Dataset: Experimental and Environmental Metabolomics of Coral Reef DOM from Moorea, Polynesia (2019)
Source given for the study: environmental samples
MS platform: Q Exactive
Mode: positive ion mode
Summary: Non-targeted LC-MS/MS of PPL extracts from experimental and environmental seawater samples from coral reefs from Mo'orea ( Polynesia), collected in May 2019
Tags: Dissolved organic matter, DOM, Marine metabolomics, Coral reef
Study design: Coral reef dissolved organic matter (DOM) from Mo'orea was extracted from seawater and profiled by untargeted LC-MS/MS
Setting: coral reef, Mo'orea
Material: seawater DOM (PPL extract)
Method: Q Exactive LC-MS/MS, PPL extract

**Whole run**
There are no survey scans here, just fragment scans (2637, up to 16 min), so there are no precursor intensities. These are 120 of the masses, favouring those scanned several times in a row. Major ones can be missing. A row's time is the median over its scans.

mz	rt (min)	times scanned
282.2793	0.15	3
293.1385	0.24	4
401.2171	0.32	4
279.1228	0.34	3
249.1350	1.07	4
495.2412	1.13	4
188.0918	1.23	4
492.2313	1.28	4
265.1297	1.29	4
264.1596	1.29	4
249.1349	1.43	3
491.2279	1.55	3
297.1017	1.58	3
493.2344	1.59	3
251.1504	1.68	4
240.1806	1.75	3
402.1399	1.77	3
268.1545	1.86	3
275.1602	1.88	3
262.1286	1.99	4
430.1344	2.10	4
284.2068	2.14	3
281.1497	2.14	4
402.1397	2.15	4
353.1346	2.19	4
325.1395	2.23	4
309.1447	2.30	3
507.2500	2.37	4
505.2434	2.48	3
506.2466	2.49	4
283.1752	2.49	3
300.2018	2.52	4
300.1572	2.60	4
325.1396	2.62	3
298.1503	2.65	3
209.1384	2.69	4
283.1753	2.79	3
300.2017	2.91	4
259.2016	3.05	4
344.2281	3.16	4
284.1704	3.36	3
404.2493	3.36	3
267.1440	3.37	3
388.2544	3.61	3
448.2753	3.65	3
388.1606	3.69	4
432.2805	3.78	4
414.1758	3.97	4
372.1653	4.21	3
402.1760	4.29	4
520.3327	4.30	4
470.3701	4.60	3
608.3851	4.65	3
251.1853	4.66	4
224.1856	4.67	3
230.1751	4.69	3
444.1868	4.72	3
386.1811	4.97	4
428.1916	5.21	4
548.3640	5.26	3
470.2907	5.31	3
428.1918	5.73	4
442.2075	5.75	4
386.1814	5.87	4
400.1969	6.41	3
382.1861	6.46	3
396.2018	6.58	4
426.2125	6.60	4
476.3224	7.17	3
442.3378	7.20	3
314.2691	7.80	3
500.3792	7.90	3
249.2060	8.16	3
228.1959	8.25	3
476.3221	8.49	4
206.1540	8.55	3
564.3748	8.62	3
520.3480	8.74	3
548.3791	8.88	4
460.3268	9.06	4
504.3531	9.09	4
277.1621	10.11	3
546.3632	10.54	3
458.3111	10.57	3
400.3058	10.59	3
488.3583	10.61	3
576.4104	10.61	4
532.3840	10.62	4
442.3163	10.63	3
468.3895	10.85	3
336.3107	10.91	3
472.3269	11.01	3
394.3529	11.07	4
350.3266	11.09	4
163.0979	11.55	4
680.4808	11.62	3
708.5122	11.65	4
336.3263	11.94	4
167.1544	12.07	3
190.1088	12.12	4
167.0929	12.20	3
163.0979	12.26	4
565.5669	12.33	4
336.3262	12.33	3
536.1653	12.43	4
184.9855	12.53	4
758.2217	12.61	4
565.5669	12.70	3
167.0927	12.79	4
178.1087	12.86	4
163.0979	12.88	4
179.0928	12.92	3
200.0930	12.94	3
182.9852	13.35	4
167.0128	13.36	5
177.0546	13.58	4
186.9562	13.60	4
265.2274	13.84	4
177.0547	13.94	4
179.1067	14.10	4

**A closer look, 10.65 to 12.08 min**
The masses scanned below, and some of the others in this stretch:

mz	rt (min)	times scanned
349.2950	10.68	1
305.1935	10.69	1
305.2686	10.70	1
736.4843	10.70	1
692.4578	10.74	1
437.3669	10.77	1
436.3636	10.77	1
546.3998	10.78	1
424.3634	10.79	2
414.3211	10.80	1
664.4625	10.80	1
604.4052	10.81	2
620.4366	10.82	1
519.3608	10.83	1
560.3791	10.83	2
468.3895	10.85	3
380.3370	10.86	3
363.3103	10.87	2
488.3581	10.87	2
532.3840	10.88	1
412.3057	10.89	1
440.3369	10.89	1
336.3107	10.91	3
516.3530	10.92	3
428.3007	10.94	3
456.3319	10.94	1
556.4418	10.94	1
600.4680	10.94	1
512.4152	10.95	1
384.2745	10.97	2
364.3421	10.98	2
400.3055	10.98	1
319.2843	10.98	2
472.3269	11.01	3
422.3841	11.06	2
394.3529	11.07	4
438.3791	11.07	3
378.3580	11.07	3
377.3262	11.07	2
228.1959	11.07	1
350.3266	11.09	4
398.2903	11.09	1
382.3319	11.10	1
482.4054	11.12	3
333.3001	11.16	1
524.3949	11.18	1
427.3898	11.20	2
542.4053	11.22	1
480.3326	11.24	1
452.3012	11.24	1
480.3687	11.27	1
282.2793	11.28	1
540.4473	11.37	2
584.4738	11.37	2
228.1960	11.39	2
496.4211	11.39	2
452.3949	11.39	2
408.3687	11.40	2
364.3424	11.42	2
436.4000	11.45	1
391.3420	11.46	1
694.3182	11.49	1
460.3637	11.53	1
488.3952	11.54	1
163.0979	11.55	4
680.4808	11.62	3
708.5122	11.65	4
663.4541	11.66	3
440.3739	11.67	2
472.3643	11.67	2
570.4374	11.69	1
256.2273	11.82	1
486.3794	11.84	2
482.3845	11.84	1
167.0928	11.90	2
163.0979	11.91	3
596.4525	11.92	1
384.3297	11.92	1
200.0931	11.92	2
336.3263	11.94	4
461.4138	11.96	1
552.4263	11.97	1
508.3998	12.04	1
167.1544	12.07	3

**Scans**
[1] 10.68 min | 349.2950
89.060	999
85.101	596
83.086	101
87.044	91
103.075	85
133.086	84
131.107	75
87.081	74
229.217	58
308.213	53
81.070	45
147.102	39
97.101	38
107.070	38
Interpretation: Ion C19H41O5+, likely [M+H]+ of C19H40O5; structure open. Class: Organooxygen compounds.
Candidates for C19H40O5 [M+H]+, with the chance of each: CCCCCCCCCCOCCOCCOCCOCC(C)O (in silico), p=0.08; CCCCCCCCCCOCC(C)OCCOCCOCCO (in silico), p=0.03; CCCCCCCCCCOCCOCCOCCOCCCO (in silico), p=0.03; other, p=0.86
Peaks: 229.217: C14H29O2+; 131.107: C7H15O2+; 103.075: C5H11O2+; 87.081: C5H11O+; 87.044: C4H7O2+; 85.101: C6H13+; 83.086: C6H11+; 81.070: C6H9+

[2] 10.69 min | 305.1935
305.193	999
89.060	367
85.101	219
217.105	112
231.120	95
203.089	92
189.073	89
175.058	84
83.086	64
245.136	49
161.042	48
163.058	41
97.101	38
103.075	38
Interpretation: Low-mass fragments fit 103.075 C5H11O2+, 97.101 C7H13+, 89.060 C4H9O2+, 85.101 C6H13+, 83.086 C6H11+. Possible markers: 89.060 (polyethylene glycol unit).

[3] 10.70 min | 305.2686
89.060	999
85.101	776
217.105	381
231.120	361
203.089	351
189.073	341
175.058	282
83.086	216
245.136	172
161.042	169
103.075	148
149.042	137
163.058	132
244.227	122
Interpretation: Ion C17H37O4+, likely [M+H]+ of C17H36O4; structure open.

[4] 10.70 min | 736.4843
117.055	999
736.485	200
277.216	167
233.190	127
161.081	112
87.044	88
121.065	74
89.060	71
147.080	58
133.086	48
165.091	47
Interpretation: Ion C37H70NO13+, likely [M+NH4]+ of C37H66O13; structure open.
Candidates for C37H66O13 [M+NH4]+, with the chance of each: CCCCCCCCc1ccc(OCCOCCOCCOCCOCCOCCOCCOCCOCCOCCOCC(=O)OC)cc1, p=0.21; COC(=O)COCCOCCOCCOCCOCCOCCOCCOCCOCCOCCOc1ccc(C(C)(C)CC(C)(C)C)cc1 (in silico), p=0.07; other, p=0.72
Peaks: 736.485: C37H70NO13+ precursor; 277.216: C18H29O2+; 233.190: C16H25O+; 165.091: C10H13O2+; 161.081: C7H13O4+; 147.080: C10H11O+; 133.086: C6H13O3+; 121.065: C8H9O+; 117.055: C5H9O3+; 89.060: C4H9O2+; 87.044: C4H7O2+

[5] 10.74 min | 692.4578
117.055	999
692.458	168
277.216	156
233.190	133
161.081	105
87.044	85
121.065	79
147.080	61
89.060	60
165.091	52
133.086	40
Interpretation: Ion C35H66NO12+, likely [M+NH4]+ of C35H62O12; structure open.
Candidates for C35H62O12 [M+NH4]+, with the chance of each: COC(=O)COCCOCCOCCOCCOCCOCCOCCOCCOCCOc1ccc(C(C)(C)CC(C)(C)C)cc1 (in silico), p=0.20; CCCCCCCCc1ccc(OCCOCCOCCOCCOCCOCCOCCOCCOCCOCC(=O)OC)cc1, p=0.06; other, p=0.74
Peaks: 692.458: C35H66NO12+ precursor; 277.216: C18H29O2+; 233.190: C16H25O+; 165.091: C10H13O2+; 161.081: C7H13O4+; 147.080: C10H11O+; 121.065: C8H9O+; 117.055: C5H9O3+; 89.060: C4H9O2+; 87.044: C4H7O2+

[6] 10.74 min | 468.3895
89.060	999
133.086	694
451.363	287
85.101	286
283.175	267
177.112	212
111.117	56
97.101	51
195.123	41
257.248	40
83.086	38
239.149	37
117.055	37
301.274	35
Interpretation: Ion C24H54NO7+, likely [M+NH4]+ of C24H50O7; structure open.
Candidates for C24H50O7 [M+NH4]+, with the chance of each: Hexaethylene glycol monododecyl ether, CCCCCCCCCCCCOCCOCCOCCOCCOCCOCCO, p=0.38; CCCCCCCCCCC(C)OCCOCCOCCOCCOCCOCCO (in silico), p=0.05; other, p=0.57
Peaks: 451.363: C24H51O7+ (loss of NH3); 283.175: C12H27O7+; 195.123: C8H19O5+; 111.117: C8H15+; 97.101: C7H13+; 85.101: C6H13+

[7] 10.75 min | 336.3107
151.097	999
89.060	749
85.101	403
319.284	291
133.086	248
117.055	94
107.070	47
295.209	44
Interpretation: Likely Triethylene Glycol Monododecyl Ether, CCCCCCCCCCCCOCCOCCOCCO or a close isomer (C18H38O4, [M+NH4]+). Class: Organooxygen compounds.
Peaks: 319.284: C18H39O4+ (loss of NH3); 151.097: C6H15O4+; 117.055: C5H9O3+; 107.070: C4H11O3+; 85.101: C6H13+

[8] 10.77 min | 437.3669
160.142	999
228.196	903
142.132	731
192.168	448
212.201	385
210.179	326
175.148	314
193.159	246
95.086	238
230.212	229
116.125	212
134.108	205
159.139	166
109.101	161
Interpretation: Low-mass fragments fit 109.101 C8H13+, 95.086 C7H11+.

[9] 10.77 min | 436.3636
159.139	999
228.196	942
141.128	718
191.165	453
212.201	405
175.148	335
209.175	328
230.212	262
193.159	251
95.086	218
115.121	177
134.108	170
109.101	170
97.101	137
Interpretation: Tentative composition C23H50NO6+. This ion alone may not settle the call.
Peaks: 230.212: C13H28NO2+; 228.196: C13H26NO2+; 212.201: C13H26NO+; 193.159: C13H21O+; 191.165: C10H23O3+; 175.148: C13H19+; 159.139: C9H19O2+; 141.128: C9H17O+; 109.101: C8H13+; 97.101: C7H13+; 95.086: C7H11+

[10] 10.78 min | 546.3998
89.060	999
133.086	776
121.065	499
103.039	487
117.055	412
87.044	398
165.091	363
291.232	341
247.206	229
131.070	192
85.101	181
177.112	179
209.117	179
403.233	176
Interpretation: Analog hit: Nonoxynol-9 | CCCCCCCCCc1ccc(OCCOCCOCCOCCOCCOCCOCCOCCOCCO)cc1 | [M+NH4]+ | delta -88.0524 | -C4H8O2. (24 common, 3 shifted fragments) Likely C29H52O8, observed as [M+NH4]+. The formula is firmer than the structure.
Peaks: 403.233: C20H35O8+; 291.232: C19H31O2+; 247.206: C17H27O+; 209.117: C12H17O3+; 165.091: C10H13O2+; 131.070: C6H11O3+; 121.065: C8H9O+; 87.044: C4H7O2+; 85.101: C6H13+

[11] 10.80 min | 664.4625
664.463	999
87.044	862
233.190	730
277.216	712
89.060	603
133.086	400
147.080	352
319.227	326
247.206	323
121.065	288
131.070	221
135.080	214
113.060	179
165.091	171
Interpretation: Tentative composition C34H66NO11+. This spectrum alone may not be enough to confirm it.
Candidates for C34H62O11 [M+NH4]+, with the chance of each: Oxtoxynol-10, CC(C)(C)CC(C)(C)c1ccc(OCCOCCOCCOCCOCCOCCOCCOCCOCCOCCO)cc1, p=0.13; CCCCCCCCc1ccc(OCCOCCOCCOCCOCCOCCOCCOCCOCCOCCO)cc1, p=0.04; other, p=0.83
Peaks: 664.463: C34H66NO11+ precursor; 319.227: C20H31O3+; 277.216: C18H29O2+; 247.206: C17H27O+; 233.190: C16H25O+; 165.091: C10H13O2+; 147.080: C10H11O+; 135.080: C9H11O+; 133.086: C6H13O3+; 131.070: C6H11O3+; 121.065: C8H9O+; 113.060: C6H9O2+; 89.060: C4H9O2+; 87.044: C4H7O2+

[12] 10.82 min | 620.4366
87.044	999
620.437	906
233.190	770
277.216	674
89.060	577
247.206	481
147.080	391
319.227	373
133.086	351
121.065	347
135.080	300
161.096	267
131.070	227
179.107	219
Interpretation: Tentatively CCCCCCCCc1ccc(OCCOCCOCCOCCOCCOCCOCCOCCOCCO)cc1 or a related isomer (C32H58O10, [M+NH4]+).
Candidates for C32H58O10 [M+NH4]+, with the chance of each: CCCCCCCCc1ccc(OCCOCCOCCOCCOCCOCCOCCOCCOCCO)cc1, p=0.14; CCCCCCCCc1ccccc1OCCOCCOCCOCCOCCOCCOCCOCCOCCO, p=0.04; Igepal CA, CC(C)(C)CC(C)(C)c1ccc(OCCOCCOCCOCCOCCOCCOCCOCCOCCO)cc1, p=0.04; other, p=0.78
Peaks: 620.437: C32H62NO10+ precursor; 319.227: C20H31O3+; 277.216: C18H29O2+; 247.206: C17H27O+; 233.190: C16H25O+; 179.107: C11H15O2+; 161.096: C11H13O+; 147.080: C10H11O+; 135.080: C9H11O+; 133.086: C6H13O3+; 131.070: C6H11O3+; 121.065: C8H9O+; 89.060: C4H9O2+; 87.044: C4H7O2+

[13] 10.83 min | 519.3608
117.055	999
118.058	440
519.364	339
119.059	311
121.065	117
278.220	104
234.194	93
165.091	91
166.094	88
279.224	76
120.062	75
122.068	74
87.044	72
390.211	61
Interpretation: Low-mass fragments fit 121.065 C8H9O+, 117.055 C5H9O3+, 87.044 C4H7O2+.

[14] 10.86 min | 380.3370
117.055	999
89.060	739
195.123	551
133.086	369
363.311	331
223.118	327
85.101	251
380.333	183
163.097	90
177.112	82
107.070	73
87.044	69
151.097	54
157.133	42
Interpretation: Tentatively 3,6,9,12-Tetraoxatetracosan-1-ol, CCCCCCCCCCCCOCCOCCOCCOCCO or a related isomer (C20H42O5, [M+NH4]+). Class: Organooxygen compounds.
Peaks: 380.333: C20H46NO5+ precursor; 363.311: C20H43O5+ (loss of NH3); 195.123: C8H19O5+; 163.097: C7H15O4+; 151.097: C6H15O4+; 117.055: C5H9O3+; 107.070: C4H11O3+; 87.044: C4H7O2+; 85.101: C6H13+

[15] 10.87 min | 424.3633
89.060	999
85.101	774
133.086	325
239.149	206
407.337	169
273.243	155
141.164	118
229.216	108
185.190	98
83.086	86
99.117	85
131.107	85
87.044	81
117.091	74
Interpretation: Likely Laureth-5, CCCCCCCCCCCCOCCOCCOCCOCCOCCO or a close isomer (C22H46O6, [M+NH4]+). Class: Organooxygen compounds.
Peaks: 407.337: C22H47O6+ (loss of NH3); 239.149: C10H23O6+; 229.216: C14H29O2+; 185.190: C12H25O+; 141.164: C10H21+; 131.107: C7H15O2+; 117.091: C6H13O2+; 99.117: C7H15+; 87.044: C4H7O2+; 85.101: C6H13+; 83.086: C6H11+

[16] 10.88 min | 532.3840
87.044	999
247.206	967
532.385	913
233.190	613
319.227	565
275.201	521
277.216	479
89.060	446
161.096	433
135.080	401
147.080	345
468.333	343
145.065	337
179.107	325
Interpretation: Tentative composition C28H54NO8+.
Peaks: 532.385: C28H54NO8+ precursor; 468.333: C26H46NO6+; 277.216: C18H29O2+; 275.201: C18H27O2+; 247.206: C17H27O+; 233.190: C16H25O+; 179.107: C11H15O2+; 161.096: C11H13O+; 147.080: C10H11O+; 145.065: C10H9O+; 135.080: C9H11O+; 87.044: C4H7O2+

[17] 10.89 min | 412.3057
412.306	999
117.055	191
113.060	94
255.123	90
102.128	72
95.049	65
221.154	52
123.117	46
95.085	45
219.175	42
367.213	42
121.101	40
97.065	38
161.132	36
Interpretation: Tentative composition C23H42NO5+.
Peaks: 412.306: C23H42NO5+ precursor; 255.123: C13H19O5+; 221.154: C14H21O2+; 219.175: C15H23O+; 161.132: C12H17+; 123.117: C9H15+; 121.101: C9H13+; 117.055: C5H9O3+; 113.060: C6H9O2+; 102.128: C6H16N+; 97.065: C6H9O+; 95.085: C7H11+; 95.049: C6H7O+

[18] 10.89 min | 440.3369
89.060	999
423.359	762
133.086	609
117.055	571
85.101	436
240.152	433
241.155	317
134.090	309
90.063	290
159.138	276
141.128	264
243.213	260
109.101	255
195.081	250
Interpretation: Tentative composition C25H46NO5+.
Peaks: 195.081: C14H11O+; 159.138: C9H19O2+; 141.128: C9H17O+; 117.055: C5H9O3+; 109.101: C8H13+; 85.101: C6H13+

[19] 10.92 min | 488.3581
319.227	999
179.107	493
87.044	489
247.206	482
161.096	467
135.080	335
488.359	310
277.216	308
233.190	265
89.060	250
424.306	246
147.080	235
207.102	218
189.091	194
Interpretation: Tentative composition C26H50NO7+.
Peaks: 488.359: C26H50NO7+ precursor; 424.306: C24H42NO5+; 247.206: C17H27O+; 233.190: C16H25O+; 207.102: C12H15O3+; 189.091: C12H13O2+; 179.107: C11H15O2+; 161.096: C11H13O+; 147.080: C10H11O+; 135.080: C9H11O+; 87.044: C4H7O2+

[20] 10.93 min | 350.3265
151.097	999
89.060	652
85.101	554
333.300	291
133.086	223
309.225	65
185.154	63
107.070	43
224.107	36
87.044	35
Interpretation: Tentatively 2-[2-(2-tridecoxyethoxy)ethoxy]ethanol, CCCCCCCCCCCCCOCCOCCOCCO or a related isomer (C19H40O4, [M+NH4]+). Class: Organooxygen compounds.
Peaks: 333.300: C19H41O4+ (loss of NH3); 185.154: C11H21O2+; 151.097: C6H15O4+; 107.070: C4H11O3+; 85.101: C6H13+

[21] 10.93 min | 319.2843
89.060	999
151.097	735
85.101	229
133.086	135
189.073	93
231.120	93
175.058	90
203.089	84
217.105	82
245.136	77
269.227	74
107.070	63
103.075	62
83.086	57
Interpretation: Elutes with scan 7, and together they fit one molecule, C18H38O4, as [M+NH4]+ there and [M+H]+ here. Likely Triethylene Glycol Monododecyl Ether, CCCCCCCCCCCCOCCOCCOCCO or a close isomer (C18H38O4, [M+H]+). Class: Organooxygen compounds.
Peaks: 151.097: C6H15O4+; 107.070: C4H11O3+; 103.075: C5H11O2+; 85.101: C6H13+; 83.086: C6H11+

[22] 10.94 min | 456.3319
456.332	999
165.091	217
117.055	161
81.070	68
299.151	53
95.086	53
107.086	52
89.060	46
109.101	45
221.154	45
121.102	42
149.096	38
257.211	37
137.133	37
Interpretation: Ion C25H46NO6+, likely [M+NH4]+ of C25H42O6; structure open.
Peaks: 456.332: C25H46NO6+ precursor; 257.211: C15H29O3+; 221.154: C14H21O2+; 165.091: C10H13O2+; 149.096: C10H13O+; 137.133: C10H17+; 121.102: C9H13+; 117.055: C5H9O3+; 109.101: C8H13+; 107.086: C8H11+; 95.086: C7H11+; 81.070: C6H9+

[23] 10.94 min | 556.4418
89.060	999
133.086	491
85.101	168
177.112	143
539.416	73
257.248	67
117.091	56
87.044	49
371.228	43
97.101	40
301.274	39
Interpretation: Tentatively Octaethylene glycol monododecyl ether, CCCCCCCCCCCCOCCOCCOCCOCCOCCOCCOCCOCCO or a related isomer (C28H58O9, [M+NH4]+). Class: Organooxygen compounds.
Peaks: 539.416: C28H59O9+ (loss of NH3); 371.228: C16H35O9+; 257.248: C16H33O2+; 177.112: C8H17O4+; 133.086: C6H13O3+; 117.091: C6H13O2+; 97.101: C7H13+; 89.060: C4H9O2+; 87.044: C4H7O2+; 85.101: C6H13+

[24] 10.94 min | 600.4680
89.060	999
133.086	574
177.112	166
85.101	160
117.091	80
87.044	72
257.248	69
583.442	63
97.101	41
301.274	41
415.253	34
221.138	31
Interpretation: Tentatively CCCCCCCCCCOCC(C)OCC(C)OCCOCCOCCOCCOCCOCCOCCO or a related isomer (C30H62O10, [M+NH4]+). Class: Organooxygen compounds.
Peaks: 583.442: C30H63O10+ (loss of NH3); 301.274: C18H37O3+; 257.248: C16H33O2+; 177.112: C8H17O4+; 133.086: C6H13O3+; 117.091: C6H13O2+; 97.101: C7H13+; 89.060: C4H9O2+; 87.044: C4H7O2+; 85.101: C6H13+

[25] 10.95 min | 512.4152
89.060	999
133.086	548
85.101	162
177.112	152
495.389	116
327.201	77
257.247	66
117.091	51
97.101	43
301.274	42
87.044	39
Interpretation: Likely Dodecylheptaglycol, CCCCCCCCCCCCOCCOCCOCCOCCOCCOCCOCCO or a close isomer (C26H54O8, [M+NH4]+).
Peaks: 495.389: C26H55O8+ (loss of NH3); 327.201: C14H31O8+; 257.247: C16H33O2+; 177.112: C8H17O4+; 133.086: C6H13O3+; 117.091: C6H13O2+; 97.101: C7H13+; 89.060: C4H9O2+; 85.101: C6H13+

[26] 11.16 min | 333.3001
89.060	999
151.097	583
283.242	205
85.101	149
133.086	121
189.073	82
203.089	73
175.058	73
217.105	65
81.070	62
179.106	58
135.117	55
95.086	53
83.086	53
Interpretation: This mass peaks at the same time as that of scan 20, and together they fit one molecule, C19H40O4, as [M+NH4]+ there and [M+H]+ here. Tentatively 2-[2-(2-tridecoxyethoxy)ethoxy]ethanol, CCCCCCCCCCCCCOCCOCCOCCO or a related isomer (C19H40O4, [M+H]+). Class: Organooxygen compounds.
Candidates for C19H40O4 [M+H]+, with the chance of each: 2-[2-(2-tridecoxyethoxy)ethoxy]ethanol, CCCCCCCCCCCCCOCCOCCOCCO, p=0.18; other, p=0.82
Peaks: 151.097: C6H15O4+; 135.117: C10H15+; 95.086: C7H11+; 85.101: C6H13+; 83.086: C6H11+; 81.070: C6H9+

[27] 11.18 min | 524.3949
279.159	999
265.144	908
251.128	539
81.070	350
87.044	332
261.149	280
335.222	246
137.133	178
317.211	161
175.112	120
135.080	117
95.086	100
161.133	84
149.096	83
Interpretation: Tentative composition C30H54NO6+.
Peaks: 335.222: C20H31O4+; 279.159: C16H23O4+; 265.144: C15H21O4+; 261.149: C16H21O3+; 251.128: C14H19O4+; 175.112: C12H15O+; 161.133: C12H17+; 149.096: C10H13O+; 137.133: C10H17+; 135.080: C9H11O+; 95.086: C7H11+; 87.044: C4H7O2+; 81.070: C6H9+

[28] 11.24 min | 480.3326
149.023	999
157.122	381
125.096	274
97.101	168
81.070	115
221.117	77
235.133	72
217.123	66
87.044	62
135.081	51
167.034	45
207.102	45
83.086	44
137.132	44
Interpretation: Ion C27H46NO6+, likely [M+NH4]+ of C27H42O6; structure open.
Peaks: 235.133: C14H19O3+; 221.117: C13H17O3+; 217.123: C14H17O2+; 207.102: C12H15O3+; 167.034: C8H7O4+; 157.122: C9H17O2+; 149.023: C8H5O3+; 137.132: C10H17+; 135.081: C9H11O+; 125.096: C8H13O+; 97.101: C7H13+; 87.044: C4H7O2+; 83.086: C6H11+; 81.070: C6H9+

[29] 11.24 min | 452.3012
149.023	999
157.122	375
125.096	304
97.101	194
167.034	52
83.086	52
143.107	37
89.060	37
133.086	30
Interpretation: Tentative composition C25H42NO6+.
Peaks: 167.034: C8H7O4+; 157.122: C9H17O2+; 149.023: C8H5O3+; 125.096: C8H13O+; 97.101: C7H13+; 83.086: C6H11+

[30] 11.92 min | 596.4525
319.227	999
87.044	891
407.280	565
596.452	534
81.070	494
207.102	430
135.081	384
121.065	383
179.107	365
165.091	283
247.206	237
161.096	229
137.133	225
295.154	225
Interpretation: Tentative composition C34H62NO7+.
Peaks: 596.452: C34H62NO7+ precursor; 407.280: C24H39O5+; 319.227: C20H31O3+; 295.154: C16H23O5+; 247.206: C17H27O+; 207.102: C12H15O3+; 179.107: C11H15O2+; 165.091: C10H13O2+; 161.096: C11H13O+; 137.133: C10H17+; 135.081: C9H11O+; 121.065: C8H9O+; 87.044: C4H7O2+; 81.070: C6H9+

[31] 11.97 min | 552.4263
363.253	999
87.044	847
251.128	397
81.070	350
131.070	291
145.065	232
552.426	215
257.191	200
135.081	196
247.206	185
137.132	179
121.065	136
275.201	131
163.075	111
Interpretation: Ion C32H58NO6+, likely [M+NH4]+ of C32H54O6; structure open.
Peaks: 552.426: C32H58NO6+ precursor; 363.253: C22H35O4+; 275.201: C18H27O2+; 257.191: C18H25O+; 251.128: C14H19O4+; 247.206: C17H27O+; 163.075: C10H11O2+; 145.065: C10H9O+; 137.132: C10H17+; 135.081: C9H11O+; 131.070: C6H11O3+; 121.065: C8H9O+; 87.044: C4H7O2+; 81.070: C6H9+

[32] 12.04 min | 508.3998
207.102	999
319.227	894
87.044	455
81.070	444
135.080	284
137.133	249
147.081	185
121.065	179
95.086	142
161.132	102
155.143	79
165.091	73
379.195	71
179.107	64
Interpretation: Tentative composition C30H54NO5+.
Peaks: 319.227: C20H31O3+; 207.102: C12H15O3+; 179.107: C11H15O2+; 165.091: C10H13O2+; 161.132: C12H17+; 155.143: C10H19O+; 147.081: C10H11O+; 137.133: C10H17+; 135.080: C9H11O+; 121.065: C8H9O+; 95.086: C7H11+; 87.044: C4H7O2+; 81.070: C6H9+

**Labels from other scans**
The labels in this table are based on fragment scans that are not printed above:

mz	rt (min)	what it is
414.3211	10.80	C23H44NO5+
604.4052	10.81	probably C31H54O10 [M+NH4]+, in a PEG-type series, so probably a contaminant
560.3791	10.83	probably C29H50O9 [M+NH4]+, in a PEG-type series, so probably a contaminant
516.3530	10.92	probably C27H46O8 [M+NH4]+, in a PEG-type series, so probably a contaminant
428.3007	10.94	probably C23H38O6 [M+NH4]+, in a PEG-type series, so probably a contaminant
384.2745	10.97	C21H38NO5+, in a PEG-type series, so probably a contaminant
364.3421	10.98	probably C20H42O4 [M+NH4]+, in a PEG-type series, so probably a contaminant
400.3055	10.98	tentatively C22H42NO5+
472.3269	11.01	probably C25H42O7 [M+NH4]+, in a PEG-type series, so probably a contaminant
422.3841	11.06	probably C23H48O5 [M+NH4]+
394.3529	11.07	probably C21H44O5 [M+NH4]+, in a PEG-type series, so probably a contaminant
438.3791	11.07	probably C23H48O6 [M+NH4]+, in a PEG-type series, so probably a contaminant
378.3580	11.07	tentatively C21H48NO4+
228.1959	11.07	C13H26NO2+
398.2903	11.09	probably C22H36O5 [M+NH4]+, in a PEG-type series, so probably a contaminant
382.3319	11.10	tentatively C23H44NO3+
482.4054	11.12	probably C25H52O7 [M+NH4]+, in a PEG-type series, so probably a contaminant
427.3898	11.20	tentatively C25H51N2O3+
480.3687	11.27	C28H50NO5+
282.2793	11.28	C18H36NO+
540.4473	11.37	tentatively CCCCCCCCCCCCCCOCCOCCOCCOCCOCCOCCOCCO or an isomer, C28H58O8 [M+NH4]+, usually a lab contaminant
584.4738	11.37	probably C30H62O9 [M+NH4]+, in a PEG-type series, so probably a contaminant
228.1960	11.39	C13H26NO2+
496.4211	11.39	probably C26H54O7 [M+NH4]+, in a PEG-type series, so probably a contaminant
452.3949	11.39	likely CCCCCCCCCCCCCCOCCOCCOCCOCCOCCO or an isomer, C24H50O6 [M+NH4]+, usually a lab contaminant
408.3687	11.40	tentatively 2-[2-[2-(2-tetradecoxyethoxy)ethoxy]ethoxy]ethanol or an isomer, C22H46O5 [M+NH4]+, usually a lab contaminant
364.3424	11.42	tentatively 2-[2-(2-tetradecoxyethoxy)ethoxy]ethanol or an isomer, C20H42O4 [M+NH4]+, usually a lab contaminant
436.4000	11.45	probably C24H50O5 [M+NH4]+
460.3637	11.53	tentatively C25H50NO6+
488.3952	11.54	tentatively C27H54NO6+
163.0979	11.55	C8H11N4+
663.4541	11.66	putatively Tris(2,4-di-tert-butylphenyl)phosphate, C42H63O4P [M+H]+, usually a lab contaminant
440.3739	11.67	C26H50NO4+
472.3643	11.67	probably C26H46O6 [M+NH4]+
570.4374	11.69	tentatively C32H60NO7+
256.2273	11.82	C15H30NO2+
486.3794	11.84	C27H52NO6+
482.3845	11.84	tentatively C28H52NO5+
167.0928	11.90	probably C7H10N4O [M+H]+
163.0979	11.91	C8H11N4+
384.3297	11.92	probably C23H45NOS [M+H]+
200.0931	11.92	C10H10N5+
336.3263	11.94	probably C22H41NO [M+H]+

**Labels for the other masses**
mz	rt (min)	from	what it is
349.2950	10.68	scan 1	probably C19H40O5 [M+H]+
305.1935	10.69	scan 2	unknown
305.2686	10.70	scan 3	probably C17H36O4 [M+H]+
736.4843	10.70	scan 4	probably C37H66O13 [M+NH4]+, in a PEG-type series, so probably a contaminant
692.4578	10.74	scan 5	probably C35H62O12 [M+NH4]+, in a PEG-type series, so probably a contaminant
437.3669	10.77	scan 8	unknown
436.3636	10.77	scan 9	tentatively C23H50NO6+
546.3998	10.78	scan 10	probably C29H52O8 [M+NH4]+
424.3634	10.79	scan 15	likely Laureth-5 or an isomer, C22H46O6 [M+NH4]+, usually a lab contaminant
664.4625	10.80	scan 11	tentatively C34H66NO11+, in a PEG-type series, so probably a contaminant
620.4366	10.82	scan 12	tentatively CCCCCCCCc1ccc(OCCOCCOCCOCCOCCOCCOCCOCCOCCO)cc1 or an isomer, C32H58O10 [M+NH4]+, usually a lab contaminant
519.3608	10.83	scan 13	unknown
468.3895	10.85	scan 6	probably C24H50O7 [M+NH4]+, in a PEG-type series, so probably a contaminant
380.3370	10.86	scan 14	tentatively 3,6,9,12-Tetraoxatetracosan-1-ol or an isomer, C20H42O5 [M+NH4]+, usually a lab contaminant
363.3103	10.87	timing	probably [M+H]+ of the molecule that gives 380.3370 (tentatively 3,6,9,12-Tetraoxatetracosan-1-ol or an isomer), usually a lab contaminant
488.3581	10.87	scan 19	tentatively C26H50NO7+, in a PEG-type series, so probably a contaminant
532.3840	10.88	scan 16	tentatively C28H54NO8+, in a PEG-type series, so probably a contaminant
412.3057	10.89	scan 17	tentatively C23H42NO5+
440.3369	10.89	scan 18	tentatively C25H46NO5+
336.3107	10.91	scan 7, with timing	probably [M+NH4]+ of the molecule that gives 319.2843 (likely Triethylene Glycol Monododecyl Ether or an isomer), usually a lab contaminant
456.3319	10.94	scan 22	probably C25H42O6 [M+NH4]+
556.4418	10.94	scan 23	tentatively Octaethylene glycol monododecyl ether or an isomer, C28H58O9 [M+NH4]+, usually a lab contaminant
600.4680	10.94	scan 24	tentatively CCCCCCCCCCOCC(C)OCC(C)OCCOCCOCCOCCOCCOCCOCCO or an isomer, C30H62O10 [M+NH4]+, usually a lab contaminant
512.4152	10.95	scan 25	likely Dodecylheptaglycol or an isomer, C26H54O8 [M+NH4]+, usually a lab contaminant
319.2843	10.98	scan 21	likely Triethylene Glycol Monododecyl Ether or an isomer, C18H38O4 [M+H]+, usually a lab contaminant
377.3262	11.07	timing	probably [M+H]+ of the molecule that gives 394.3529 (C21H44O5), in a PEG-type series, so probably a contaminant
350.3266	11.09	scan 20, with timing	probably [M+NH4]+ of the molecule that gives 333.3001 (tentatively 2-[2-(2-tridecoxyethoxy)ethoxy]ethanol or an isomer), usually a lab contaminant
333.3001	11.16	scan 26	tentatively 2-[2-(2-tridecoxyethoxy)ethoxy]ethanol or an isomer, C19H40O4 [M+H]+, usually a lab contaminant
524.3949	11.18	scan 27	tentatively C30H54NO6+
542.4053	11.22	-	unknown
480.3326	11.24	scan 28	probably C27H42O6 [M+NH4]+
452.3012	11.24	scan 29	tentatively C25H42NO6+
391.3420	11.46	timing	probably [M+H]+ of the molecule that gives 408.3687 (C22H46O5), usually a lab contaminant
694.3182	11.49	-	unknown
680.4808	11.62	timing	probably [M+NH4]+ of the molecule that gives 663.4541 (putatively Tris(2,4-di-tert-butylphenyl)phosphate), usually a lab contaminant
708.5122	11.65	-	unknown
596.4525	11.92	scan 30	tentatively C34H62NO7+, in a PEG-type series, so probably a contaminant
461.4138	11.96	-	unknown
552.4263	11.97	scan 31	probably C32H54O6 [M+NH4]+, in a PEG-type series, so probably a contaminant
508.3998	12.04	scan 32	tentatively C30H54NO5+, in a PEG-type series, so probably a contaminant
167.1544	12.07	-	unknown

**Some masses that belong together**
- At 10.86 min, 2 masses probably come from one molecule, tentatively 3,6,9,12-Tetraoxatetracosan-1-ol or an isomer (C20H42O5), usually a lab contaminant: 380.3370 [M+NH4]+ and 363.3103 [M+H]+.
- At 10.98 min, 2 masses probably come from one molecule, likely Triethylene Glycol Monododecyl Ether or an isomer (C18H38O4), usually a lab contaminant: 319.2843 [M+H]+ and 336.3107 [M+NH4]+.
- At 11.07 min, 2 masses probably come from one molecule, C21H44O5, in a PEG-type series, so probably a contaminant: 394.3529 [M+NH4]+ and 377.3262 [M+H]+.
- At 11.16 min, 2 masses probably come from one molecule, tentatively 2-[2-(2-tridecoxyethoxy)ethoxy]ethanol or an isomer (C19H40O4), usually a lab contaminant: 333.3001 [M+H]+ and 350.3266 [M+NH4]+.
- At 11.40 min, 2 masses probably come from one molecule, tentatively 2-[2-[2-(2-tetradecoxyethoxy)ethoxy]ethoxy]ethanol or an isomer (C22H46O5), usually a lab contaminant: 408.3687 [M+NH4]+ and 391.3420 [M+H]+.
- At 11.66 min, 2 masses probably come from one molecule, putatively Tris(2,4-di-tert-butylphenyl)phosphate (C42H63O4P), usually a lab contaminant: 663.4541 [M+H]+ and 680.4808 [M+NH4]+.